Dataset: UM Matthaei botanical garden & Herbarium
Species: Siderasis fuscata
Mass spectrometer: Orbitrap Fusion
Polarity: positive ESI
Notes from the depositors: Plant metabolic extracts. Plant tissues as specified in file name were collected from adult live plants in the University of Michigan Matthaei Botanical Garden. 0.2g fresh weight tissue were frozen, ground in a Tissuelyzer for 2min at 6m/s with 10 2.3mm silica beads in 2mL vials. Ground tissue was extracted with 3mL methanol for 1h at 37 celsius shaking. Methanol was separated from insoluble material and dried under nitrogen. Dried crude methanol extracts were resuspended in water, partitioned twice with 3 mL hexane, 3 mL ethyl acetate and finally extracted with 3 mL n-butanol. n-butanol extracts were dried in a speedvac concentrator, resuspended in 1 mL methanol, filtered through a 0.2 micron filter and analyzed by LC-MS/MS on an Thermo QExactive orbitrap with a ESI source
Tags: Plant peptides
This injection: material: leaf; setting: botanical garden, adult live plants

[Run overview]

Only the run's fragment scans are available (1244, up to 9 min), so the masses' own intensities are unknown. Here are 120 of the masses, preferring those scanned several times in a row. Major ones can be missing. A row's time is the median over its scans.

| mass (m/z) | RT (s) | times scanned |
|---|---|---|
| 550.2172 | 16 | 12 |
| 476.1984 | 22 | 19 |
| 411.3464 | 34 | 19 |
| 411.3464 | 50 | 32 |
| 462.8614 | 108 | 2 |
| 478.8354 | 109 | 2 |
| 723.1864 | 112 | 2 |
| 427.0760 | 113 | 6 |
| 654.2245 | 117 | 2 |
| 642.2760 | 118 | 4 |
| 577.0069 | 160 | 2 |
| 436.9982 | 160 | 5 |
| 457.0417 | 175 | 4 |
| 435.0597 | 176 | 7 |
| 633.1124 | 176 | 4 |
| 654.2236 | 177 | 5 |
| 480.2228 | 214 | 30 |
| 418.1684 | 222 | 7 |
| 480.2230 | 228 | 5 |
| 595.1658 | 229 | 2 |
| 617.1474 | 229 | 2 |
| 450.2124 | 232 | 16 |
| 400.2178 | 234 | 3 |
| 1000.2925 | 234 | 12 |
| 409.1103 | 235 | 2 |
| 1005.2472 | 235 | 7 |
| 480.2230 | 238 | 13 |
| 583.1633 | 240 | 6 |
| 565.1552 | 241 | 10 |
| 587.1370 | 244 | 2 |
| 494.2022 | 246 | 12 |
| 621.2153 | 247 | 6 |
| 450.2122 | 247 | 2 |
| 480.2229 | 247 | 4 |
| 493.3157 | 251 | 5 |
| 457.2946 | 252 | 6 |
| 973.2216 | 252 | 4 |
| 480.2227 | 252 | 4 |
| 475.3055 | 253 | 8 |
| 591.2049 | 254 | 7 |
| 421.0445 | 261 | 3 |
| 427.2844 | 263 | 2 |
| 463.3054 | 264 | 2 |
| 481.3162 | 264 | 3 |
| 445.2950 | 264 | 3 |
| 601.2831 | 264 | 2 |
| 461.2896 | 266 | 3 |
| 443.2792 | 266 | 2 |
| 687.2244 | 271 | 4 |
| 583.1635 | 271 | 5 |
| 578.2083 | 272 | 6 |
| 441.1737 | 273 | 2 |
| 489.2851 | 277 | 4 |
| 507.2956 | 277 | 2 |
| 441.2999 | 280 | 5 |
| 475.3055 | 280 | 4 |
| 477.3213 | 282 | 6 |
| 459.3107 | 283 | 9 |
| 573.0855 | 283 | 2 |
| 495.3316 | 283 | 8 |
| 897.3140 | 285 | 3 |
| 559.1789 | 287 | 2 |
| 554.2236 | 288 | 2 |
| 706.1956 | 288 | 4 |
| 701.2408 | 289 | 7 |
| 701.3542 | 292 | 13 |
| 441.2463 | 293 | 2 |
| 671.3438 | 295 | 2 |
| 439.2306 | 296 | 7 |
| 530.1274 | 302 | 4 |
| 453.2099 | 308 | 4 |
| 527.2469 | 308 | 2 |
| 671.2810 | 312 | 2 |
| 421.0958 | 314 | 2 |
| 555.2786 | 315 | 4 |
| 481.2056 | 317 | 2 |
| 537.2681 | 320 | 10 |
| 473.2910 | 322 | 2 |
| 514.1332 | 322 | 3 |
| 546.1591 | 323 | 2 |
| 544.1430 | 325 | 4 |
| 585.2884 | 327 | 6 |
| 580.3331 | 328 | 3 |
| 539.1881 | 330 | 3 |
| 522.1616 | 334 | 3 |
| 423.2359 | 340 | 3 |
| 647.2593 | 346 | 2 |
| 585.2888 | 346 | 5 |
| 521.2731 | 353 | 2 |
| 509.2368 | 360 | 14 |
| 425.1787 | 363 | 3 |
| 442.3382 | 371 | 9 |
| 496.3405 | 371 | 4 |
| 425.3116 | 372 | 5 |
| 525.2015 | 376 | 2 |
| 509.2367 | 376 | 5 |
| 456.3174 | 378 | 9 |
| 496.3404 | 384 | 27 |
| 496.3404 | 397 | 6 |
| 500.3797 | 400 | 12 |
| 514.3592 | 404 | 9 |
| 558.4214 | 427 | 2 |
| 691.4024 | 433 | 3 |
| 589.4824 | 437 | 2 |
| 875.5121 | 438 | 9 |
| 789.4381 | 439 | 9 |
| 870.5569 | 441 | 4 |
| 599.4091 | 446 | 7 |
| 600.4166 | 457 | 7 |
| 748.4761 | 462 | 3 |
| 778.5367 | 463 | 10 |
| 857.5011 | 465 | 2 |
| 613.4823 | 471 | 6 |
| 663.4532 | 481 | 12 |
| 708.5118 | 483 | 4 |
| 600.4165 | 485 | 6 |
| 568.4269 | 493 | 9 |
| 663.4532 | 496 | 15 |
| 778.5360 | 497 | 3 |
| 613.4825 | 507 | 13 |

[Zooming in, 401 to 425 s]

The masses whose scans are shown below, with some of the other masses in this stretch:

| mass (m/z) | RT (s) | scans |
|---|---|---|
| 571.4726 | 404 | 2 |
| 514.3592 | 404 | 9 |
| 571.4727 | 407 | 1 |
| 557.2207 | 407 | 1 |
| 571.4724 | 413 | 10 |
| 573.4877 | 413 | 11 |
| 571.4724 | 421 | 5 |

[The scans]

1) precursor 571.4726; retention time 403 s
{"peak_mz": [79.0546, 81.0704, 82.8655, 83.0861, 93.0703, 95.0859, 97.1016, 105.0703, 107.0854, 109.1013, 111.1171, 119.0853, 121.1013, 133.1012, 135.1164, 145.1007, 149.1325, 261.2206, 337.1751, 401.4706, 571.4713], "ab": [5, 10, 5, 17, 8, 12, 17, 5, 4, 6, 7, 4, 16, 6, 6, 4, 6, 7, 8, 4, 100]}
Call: Best ion formula, uncertain: C37H63O4+.
Fragment ions:
571.4713 precursor
261.2206 C18H29O+
149.1325 C11H17+
145.1007 C11H13+
135.1164 C10H15+
133.1012 C10H13+
121.1013 C9H13+
119.0853 C9H11+
111.1171 C8H15+
109.1013 C8H13+
107.0854 C8H11+
105.0703 C8H9+
97.1016 C7H13+
95.0859 C7H11+
93.0703 C7H9+
83.0861 C6H11+
81.0704 C6H9+
79.0546 C6H7+

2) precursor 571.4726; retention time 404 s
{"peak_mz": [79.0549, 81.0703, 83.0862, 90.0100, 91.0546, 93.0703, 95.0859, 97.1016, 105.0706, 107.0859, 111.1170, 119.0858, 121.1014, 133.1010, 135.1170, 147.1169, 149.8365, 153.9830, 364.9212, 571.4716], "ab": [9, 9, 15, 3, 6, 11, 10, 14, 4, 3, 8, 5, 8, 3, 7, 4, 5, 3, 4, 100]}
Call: Best ion formula, uncertain: C37H63O4+.
Fragment ions:
571.4716 precursor
147.1169 C11H15+
135.1170 C10H15+
133.1010 C10H13+
121.1014 C9H13+
119.0858 C9H11+
111.1170 C8H15+
107.0859 C8H11+
105.0706 C8H9+
97.1016 C7H13+
95.0859 C7H11+
93.0703 C7H9+
91.0546 C7H7+
83.0862 C6H11+
81.0703 C6H9+
79.0549 C6H7+

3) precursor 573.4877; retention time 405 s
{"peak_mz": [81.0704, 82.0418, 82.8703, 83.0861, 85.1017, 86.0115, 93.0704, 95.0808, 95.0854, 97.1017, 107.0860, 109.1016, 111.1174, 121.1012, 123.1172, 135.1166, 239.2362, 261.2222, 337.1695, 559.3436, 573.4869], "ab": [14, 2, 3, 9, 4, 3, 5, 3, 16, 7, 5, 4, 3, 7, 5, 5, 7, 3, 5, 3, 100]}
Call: Best ion formula, uncertain: C37H65O4+.
Fragment ions:
573.4869 precursor
261.2222 C18H29O+
239.2362 C16H31O+
135.1166 C10H15+
123.1172 C9H15+
121.1012 C9H13+
111.1174 C8H15+
109.1016 C8H13+
107.0860 C8H11+
97.1017 C7H13+
95.0854 C7H11+
93.0704 C7H9+
85.1017 C6H13+
83.0861 C6H11+
81.0704 C6H9+

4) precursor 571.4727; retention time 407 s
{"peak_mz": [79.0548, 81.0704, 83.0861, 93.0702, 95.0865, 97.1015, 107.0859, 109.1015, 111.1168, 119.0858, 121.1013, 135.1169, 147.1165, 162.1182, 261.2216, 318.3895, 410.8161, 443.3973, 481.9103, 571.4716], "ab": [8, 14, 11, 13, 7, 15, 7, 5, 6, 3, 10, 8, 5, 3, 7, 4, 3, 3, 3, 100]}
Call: Best ion formula, uncertain: C37H63O4+.
Fragment ions:
571.4716 precursor
261.2216 C18H29O+
147.1165 C11H15+
135.1169 C10H15+
121.1013 C9H13+
119.0858 C9H11+
111.1168 C8H15+
109.1015 C8H13+
107.0859 C8H11+
97.1015 C7H13+
95.0865 C7H11+
93.0702 C7H9+
83.0861 C6H11+
81.0704 C6H9+
79.0548 C6H7+

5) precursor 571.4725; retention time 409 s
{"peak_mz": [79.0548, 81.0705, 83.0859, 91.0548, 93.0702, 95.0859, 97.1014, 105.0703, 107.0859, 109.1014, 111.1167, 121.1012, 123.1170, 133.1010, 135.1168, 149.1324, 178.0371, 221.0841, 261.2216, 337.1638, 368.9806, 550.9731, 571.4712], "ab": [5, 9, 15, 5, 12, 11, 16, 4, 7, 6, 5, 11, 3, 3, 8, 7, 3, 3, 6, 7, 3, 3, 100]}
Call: Best ion formula, uncertain: C37H63O4+.
Fragment ions:
571.4712 precursor
261.2216 C18H29O+
149.1324 C11H17+
135.1168 C10H15+
133.1010 C10H13+
123.1170 C9H15+
121.1012 C9H13+
111.1167 C8H15+
109.1014 C8H13+
107.0859 C8H11+
105.0703 C8H9+
97.1014 C7H13+
95.0859 C7H11+
93.0702 C7H9+
91.0548 C7H7+
83.0859 C6H11+
81.0705 C6H9+
79.0548 C6H7+

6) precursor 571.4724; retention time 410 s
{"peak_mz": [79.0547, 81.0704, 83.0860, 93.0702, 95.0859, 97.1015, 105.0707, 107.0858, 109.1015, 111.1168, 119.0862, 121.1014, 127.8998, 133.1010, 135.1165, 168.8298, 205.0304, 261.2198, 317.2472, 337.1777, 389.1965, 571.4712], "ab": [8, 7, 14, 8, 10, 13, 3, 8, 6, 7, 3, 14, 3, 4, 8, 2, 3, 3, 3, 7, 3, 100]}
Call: Best ion formula, uncertain: C37H63O4+.
Fragment ions:
571.4712 precursor
317.2472 C21H33O2+
135.1165 C10H15+
133.1010 C10H13+
121.1014 C9H13+
119.0862 C9H11+
111.1168 C8H15+
109.1015 C8H13+
107.0858 C8H11+
105.0707 C8H9+
97.1015 C7H13+
95.0859 C7H11+
93.0702 C7H9+
83.0860 C6H11+
81.0704 C6H9+
79.0547 C6H7+

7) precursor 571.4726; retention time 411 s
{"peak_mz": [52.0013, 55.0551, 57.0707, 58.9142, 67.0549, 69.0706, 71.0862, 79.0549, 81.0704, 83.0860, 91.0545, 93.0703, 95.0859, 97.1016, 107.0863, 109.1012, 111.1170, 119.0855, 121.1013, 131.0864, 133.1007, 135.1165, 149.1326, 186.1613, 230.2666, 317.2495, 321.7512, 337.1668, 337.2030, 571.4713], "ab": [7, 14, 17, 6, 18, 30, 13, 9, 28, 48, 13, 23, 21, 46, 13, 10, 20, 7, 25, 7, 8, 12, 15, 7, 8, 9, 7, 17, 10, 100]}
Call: Best ion formula, uncertain: C37H63O4+.
Fragment ions:
571.4713 precursor
149.1326 C11H17+
135.1165 C10H15+
133.1007 C10H13+
131.0864 C10H11+
121.1013 C9H13+
119.0855 C9H11+
111.1170 C8H15+
109.1012 C8H13+
107.0863 C8H11+
97.1016 C7H13+
95.0859 C7H11+
93.0703 C7H9+
91.0545 C7H7+
83.0860 C6H11+
81.0704 C6H9+
79.0549 C6H7+
71.0862 C5H11+
69.0706 C5H9+
67.0549 C5H7+
57.0707 C4H9+
55.0551 C4H7+

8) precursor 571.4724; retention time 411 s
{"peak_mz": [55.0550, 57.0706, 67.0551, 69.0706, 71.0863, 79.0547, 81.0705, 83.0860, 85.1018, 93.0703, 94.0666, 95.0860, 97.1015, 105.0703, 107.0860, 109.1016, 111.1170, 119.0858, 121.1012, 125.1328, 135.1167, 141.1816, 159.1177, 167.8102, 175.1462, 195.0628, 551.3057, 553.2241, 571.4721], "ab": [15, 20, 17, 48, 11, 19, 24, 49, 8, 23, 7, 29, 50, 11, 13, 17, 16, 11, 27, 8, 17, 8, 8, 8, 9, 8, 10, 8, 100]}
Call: Best ion formula, uncertain: C37H63O4+.
Fragment ions:
571.4721 precursor
159.1177 C12H15+
135.1167 C10H15+
125.1328 C9H17+
121.1012 C9H13+
119.0858 C9H11+
111.1170 C8H15+
109.1016 C8H13+
107.0860 C8H11+
105.0703 C8H9+
97.1015 C7H13+
95.0860 C7H11+
93.0703 C7H9+
85.1018 C6H13+
83.0860 C6H11+
81.0705 C6H9+
79.0547 C6H7+
71.0863 C5H11+
69.0706 C5H9+
67.0551 C5H7+
57.0706 C4H9+
55.0550 C4H7+

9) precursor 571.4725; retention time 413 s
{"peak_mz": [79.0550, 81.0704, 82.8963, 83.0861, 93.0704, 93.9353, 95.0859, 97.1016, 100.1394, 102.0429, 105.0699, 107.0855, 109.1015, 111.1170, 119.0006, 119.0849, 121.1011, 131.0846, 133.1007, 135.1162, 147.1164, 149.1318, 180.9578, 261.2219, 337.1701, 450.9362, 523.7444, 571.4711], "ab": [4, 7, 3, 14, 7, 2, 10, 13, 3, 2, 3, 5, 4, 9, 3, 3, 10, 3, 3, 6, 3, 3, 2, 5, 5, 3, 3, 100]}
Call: Best ion formula, uncertain: C37H63O4+.
Fragment ions:
571.4711 precursor
261.2219 C18H29O+
149.1318 C11H17+
147.1164 C11H15+
135.1162 C10H15+
133.1007 C10H13+
121.1011 C9H13+
119.0849 C9H11+
111.1170 C8H15+
109.1015 C8H13+
107.0855 C8H11+
105.0699 C8H9+
97.1016 C7H13+
95.0859 C7H11+
93.0704 C7H9+
83.0861 C6H11+
81.0704 C6H9+
79.0550 C6H7+

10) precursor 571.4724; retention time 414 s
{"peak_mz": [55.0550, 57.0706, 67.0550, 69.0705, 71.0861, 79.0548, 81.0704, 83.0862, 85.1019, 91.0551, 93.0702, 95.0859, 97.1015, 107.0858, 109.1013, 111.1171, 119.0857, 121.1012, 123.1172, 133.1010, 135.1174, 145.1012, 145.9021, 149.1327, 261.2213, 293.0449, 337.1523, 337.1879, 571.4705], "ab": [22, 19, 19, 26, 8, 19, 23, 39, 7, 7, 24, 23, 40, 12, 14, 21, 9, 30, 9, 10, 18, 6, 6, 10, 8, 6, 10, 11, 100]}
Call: Best ion formula, uncertain: C37H63O4+.
Fragment ions:
571.4705 precursor
261.2213 C18H29O+
149.1327 C11H17+
145.1012 C11H13+
135.1174 C10H15+
133.1010 C10H13+
123.1172 C9H15+
121.1012 C9H13+
119.0857 C9H11+
111.1171 C8H15+
109.1013 C8H13+
107.0858 C8H11+
97.1015 C7H13+
95.0859 C7H11+
93.0702 C7H9+
91.0551 C7H7+
85.1019 C6H13+
83.0862 C6H11+
81.0704 C6H9+
79.0548 C6H7+
71.0861 C5H11+
69.0705 C5H9+
67.0550 C5H7+
57.0706 C4H9+
55.0550 C4H7+

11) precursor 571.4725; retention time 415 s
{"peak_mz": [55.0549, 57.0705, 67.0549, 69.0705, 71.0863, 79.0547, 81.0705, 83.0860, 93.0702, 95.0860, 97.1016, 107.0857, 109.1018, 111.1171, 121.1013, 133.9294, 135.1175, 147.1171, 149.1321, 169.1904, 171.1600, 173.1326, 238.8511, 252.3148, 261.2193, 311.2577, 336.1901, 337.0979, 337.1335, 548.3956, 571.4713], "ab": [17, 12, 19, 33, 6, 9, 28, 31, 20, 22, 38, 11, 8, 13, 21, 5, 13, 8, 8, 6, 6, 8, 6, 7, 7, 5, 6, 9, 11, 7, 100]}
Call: Best ion formula, uncertain: C37H63O4+.
Fragment ions:
571.4713 precursor
311.2577 C19H35O3+
173.1326 C13H17+
149.1321 C11H17+
147.1171 C11H15+
135.1175 C10H15+
121.1013 C9H13+
111.1171 C8H15+
109.1018 C8H13+
107.0857 C8H11+
97.1016 C7H13+
95.0860 C7H11+
93.0702 C7H9+
83.0860 C6H11+
81.0705 C6H9+
79.0547 C6H7+
71.0863 C5H11+
69.0705 C5H9+
67.0549 C5H7+
57.0705 C4H9+
55.0549 C4H7+

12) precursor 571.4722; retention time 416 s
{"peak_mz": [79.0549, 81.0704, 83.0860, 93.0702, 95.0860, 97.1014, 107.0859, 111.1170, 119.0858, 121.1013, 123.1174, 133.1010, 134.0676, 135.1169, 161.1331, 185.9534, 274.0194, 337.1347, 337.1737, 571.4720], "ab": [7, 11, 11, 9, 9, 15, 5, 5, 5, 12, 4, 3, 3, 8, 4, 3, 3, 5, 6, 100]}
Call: Best ion formula, uncertain: C37H63O4+.
Fragment ions:
571.4720 precursor
161.1331 C12H17+
135.1169 C10H15+
133.1010 C10H13+
123.1174 C9H15+
121.1013 C9H13+
119.0858 C9H11+
111.1170 C8H15+
107.0859 C8H11+
97.1014 C7H13+
95.0860 C7H11+
93.0702 C7H9+
83.0860 C6H11+
81.0704 C6H9+
79.0549 C6H7+

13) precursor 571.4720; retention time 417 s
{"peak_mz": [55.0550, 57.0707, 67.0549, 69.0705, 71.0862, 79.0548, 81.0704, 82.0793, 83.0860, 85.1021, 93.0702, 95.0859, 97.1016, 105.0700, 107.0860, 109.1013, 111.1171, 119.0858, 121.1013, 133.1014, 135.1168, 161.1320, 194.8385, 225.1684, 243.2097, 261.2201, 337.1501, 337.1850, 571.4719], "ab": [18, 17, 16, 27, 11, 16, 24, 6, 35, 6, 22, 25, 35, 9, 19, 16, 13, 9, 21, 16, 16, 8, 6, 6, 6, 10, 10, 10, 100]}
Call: Best ion formula, uncertain: C37H63O4+.
Fragment ions:
571.4719 precursor
243.2097 C18H27+
161.1320 C12H17+
135.1168 C10H15+
133.1014 C10H13+
121.1013 C9H13+
119.0858 C9H11+
111.1171 C8H15+
109.1013 C8H13+
107.0860 C8H11+
105.0700 C8H9+
97.1016 C7H13+
95.0859 C7H11+
93.0702 C7H9+
85.1021 C6H13+
83.0860 C6H11+
81.0704 C6H9+
79.0548 C6H7+
71.0862 C5H11+
69.0705 C5H9+
67.0549 C5H7+
57.0707 C4H9+
55.0550 C4H7+

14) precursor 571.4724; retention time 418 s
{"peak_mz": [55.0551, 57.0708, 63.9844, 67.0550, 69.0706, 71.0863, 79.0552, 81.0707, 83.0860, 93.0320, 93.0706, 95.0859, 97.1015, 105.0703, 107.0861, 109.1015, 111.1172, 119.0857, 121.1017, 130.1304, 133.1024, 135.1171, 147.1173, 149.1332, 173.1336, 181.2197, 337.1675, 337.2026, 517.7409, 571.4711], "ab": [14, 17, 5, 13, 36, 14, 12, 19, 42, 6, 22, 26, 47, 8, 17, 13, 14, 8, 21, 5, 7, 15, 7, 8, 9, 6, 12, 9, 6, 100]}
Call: Best ion formula, uncertain: C37H63O4+.
Fragment ions:
571.4711 precursor
173.1336 C13H17+
149.1332 C11H17+
147.1173 C11H15+
135.1171 C10H15+
121.1017 C9H13+
119.0857 C9H11+
111.1172 C8H15+
109.1015 C8H13+
107.0861 C8H11+
105.0703 C8H9+
97.1015 C7H13+
95.0859 C7H11+
93.0706 C7H9+
83.0860 C6H11+
81.0707 C6H9+
79.0552 C6H7+
71.0863 C5H11+
69.0706 C5H9+
67.0550 C5H7+
57.0708 C4H9+
55.0551 C4H7+

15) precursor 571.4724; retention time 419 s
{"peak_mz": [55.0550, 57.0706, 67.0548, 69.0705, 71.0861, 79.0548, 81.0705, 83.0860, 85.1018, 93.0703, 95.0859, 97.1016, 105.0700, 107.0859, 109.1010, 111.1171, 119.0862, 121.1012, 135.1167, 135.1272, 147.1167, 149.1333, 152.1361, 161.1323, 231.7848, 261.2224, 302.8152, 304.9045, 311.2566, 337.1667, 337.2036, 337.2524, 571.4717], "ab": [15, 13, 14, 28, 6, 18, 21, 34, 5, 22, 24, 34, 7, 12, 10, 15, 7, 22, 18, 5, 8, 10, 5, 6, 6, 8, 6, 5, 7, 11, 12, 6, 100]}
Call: Best ion formula, uncertain: C37H63O4+.
Fragment ions:
571.4717 precursor
261.2224 C18H29O+
161.1323 C12H17+
149.1333 C11H17+
147.1167 C11H15+
135.1167 C10H15+
121.1012 C9H13+
119.0862 C9H11+
111.1171 C8H15+
109.1010 C8H13+
107.0859 C8H11+
105.0700 C8H9+
97.1016 C7H13+
95.0859 C7H11+
93.0703 C7H9+
85.1018 C6H13+
83.0860 C6H11+
81.0705 C6H9+
79.0548 C6H7+
71.0861 C5H11+
69.0705 C5H9+
67.0548 C5H7+
57.0706 C4H9+
55.0550 C4H7+

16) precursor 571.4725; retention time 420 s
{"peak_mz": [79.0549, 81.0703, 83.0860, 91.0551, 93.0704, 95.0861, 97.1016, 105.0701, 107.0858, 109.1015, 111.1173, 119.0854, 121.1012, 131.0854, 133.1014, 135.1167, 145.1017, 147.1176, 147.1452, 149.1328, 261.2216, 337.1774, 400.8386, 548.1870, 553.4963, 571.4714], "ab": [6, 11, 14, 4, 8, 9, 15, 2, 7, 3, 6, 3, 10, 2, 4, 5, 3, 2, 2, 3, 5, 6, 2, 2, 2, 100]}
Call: Best ion formula, uncertain: C37H63O4+.
Fragment ions:
571.4714 precursor
261.2216 C18H29O+
149.1328 C11H17+
147.1176 C11H15+
145.1017 C11H13+
135.1167 C10H15+
133.1014 C10H13+
131.0854 C10H11+
121.1012 C9H13+
119.0854 C9H11+
111.1173 C8H15+
109.1015 C8H13+
107.0858 C8H11+
105.0701 C8H9+
97.1016 C7H13+
95.0861 C7H11+
93.0704 C7H9+
91.0551 C7H7+
83.0860 C6H11+
81.0703 C6H9+
79.0549 C6H7+

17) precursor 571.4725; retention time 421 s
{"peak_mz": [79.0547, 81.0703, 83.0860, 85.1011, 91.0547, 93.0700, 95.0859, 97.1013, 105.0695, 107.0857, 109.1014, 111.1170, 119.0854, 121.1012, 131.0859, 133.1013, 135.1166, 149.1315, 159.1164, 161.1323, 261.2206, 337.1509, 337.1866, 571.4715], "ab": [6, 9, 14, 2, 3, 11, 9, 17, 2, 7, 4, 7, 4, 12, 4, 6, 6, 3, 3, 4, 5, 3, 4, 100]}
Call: Best ion formula, uncertain: C37H63O4+.
Fragment ions:
571.4715 precursor
261.2206 C18H29O+
161.1323 C12H17+
159.1164 C12H15+
135.1166 C10H15+
133.1013 C10H13+
131.0859 C10H11+
121.1012 C9H13+
119.0854 C9H11+
111.1170 C8H15+
109.1014 C8H13+
107.0857 C8H11+
105.0695 C8H9+
97.1013 C7H13+
95.0859 C7H11+
93.0700 C7H9+
91.0547 C7H7+
85.1011 C6H13+
83.0860 C6H11+
81.0703 C6H9+
79.0547 C6H7+

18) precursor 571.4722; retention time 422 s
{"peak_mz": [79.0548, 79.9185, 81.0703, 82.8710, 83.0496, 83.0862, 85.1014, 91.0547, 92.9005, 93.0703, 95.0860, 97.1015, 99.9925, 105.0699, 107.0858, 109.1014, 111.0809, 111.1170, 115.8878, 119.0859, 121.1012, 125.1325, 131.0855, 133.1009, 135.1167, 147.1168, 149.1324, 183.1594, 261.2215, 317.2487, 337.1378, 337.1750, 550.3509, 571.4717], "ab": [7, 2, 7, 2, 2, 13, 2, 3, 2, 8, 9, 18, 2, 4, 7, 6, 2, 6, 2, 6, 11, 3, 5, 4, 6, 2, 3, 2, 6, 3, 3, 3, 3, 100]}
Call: Best ion formula, uncertain: C37H63O4+.
Fragment ions:
571.4717 precursor
317.2487 C21H33O2+
261.2215 C18H29O+
149.1324 C11H17+
147.1168 C11H15+
135.1167 C10H15+
133.1009 C10H13+
131.0855 C10H11+
125.1325 C9H17+
121.1012 C9H13+
119.0859 C9H11+
111.1170 C8H15+
111.0809 C7H11O+
109.1014 C8H13+
107.0858 C8H11+
105.0699 C8H9+
97.1015 C7H13+
95.0860 C7H11+
93.0703 C7H9+
91.0547 C7H7+
85.1014 C6H13+
83.0862 C6H11+
83.0496 C5H7O+
81.0703 C6H9+
79.0548 C6H7+

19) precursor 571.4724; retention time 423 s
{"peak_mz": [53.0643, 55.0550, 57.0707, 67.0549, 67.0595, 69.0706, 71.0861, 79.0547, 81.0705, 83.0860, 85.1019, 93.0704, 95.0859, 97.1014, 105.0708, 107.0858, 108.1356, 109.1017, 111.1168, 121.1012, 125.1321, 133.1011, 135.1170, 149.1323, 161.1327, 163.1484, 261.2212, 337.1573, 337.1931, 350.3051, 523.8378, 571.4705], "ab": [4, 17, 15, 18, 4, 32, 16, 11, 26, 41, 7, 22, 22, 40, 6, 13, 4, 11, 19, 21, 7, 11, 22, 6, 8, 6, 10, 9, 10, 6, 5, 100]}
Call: Best ion formula, uncertain: C37H63O4+.
Fragment ions:
571.4705 precursor
261.2212 C18H29O+
163.1484 C12H19+
161.1327 C12H17+
149.1323 C11H17+
135.1170 C10H15+
133.1011 C10H13+
125.1321 C9H17+
121.1012 C9H13+
111.1168 C8H15+
109.1017 C8H13+
107.0858 C8H11+
105.0708 C8H9+
97.1014 C7H13+
95.0859 C7H11+
93.0704 C7H9+
85.1019 C6H13+
83.0860 C6H11+
81.0705 C6H9+
79.0547 C6H7+
71.0861 C5H11+
69.0706 C5H9+
67.0549 C5H7+
57.0707 C4H9+
55.0550 C4H7+

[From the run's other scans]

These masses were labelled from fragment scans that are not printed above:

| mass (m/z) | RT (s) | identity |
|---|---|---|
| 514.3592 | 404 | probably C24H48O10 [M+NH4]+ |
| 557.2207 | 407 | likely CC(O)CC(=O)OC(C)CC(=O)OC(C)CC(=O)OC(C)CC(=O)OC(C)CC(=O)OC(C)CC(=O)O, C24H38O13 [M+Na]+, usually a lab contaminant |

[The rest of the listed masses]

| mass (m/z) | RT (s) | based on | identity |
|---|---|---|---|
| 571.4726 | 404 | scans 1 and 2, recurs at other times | tentatively C37H63O4+ (perhaps background, or a peak's tail) |
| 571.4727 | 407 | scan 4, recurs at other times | tentatively C37H63O4+ (perhaps background, or a peak's tail) |
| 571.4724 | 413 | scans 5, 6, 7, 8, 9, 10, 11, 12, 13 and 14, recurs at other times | tentatively C37H63O4+ (perhaps background, or a peak's tail) |
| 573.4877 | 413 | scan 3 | tentatively C37H65O4+ |
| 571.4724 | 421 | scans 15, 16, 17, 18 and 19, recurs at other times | tentatively C37H63O4+ (perhaps background, or a peak's tail) |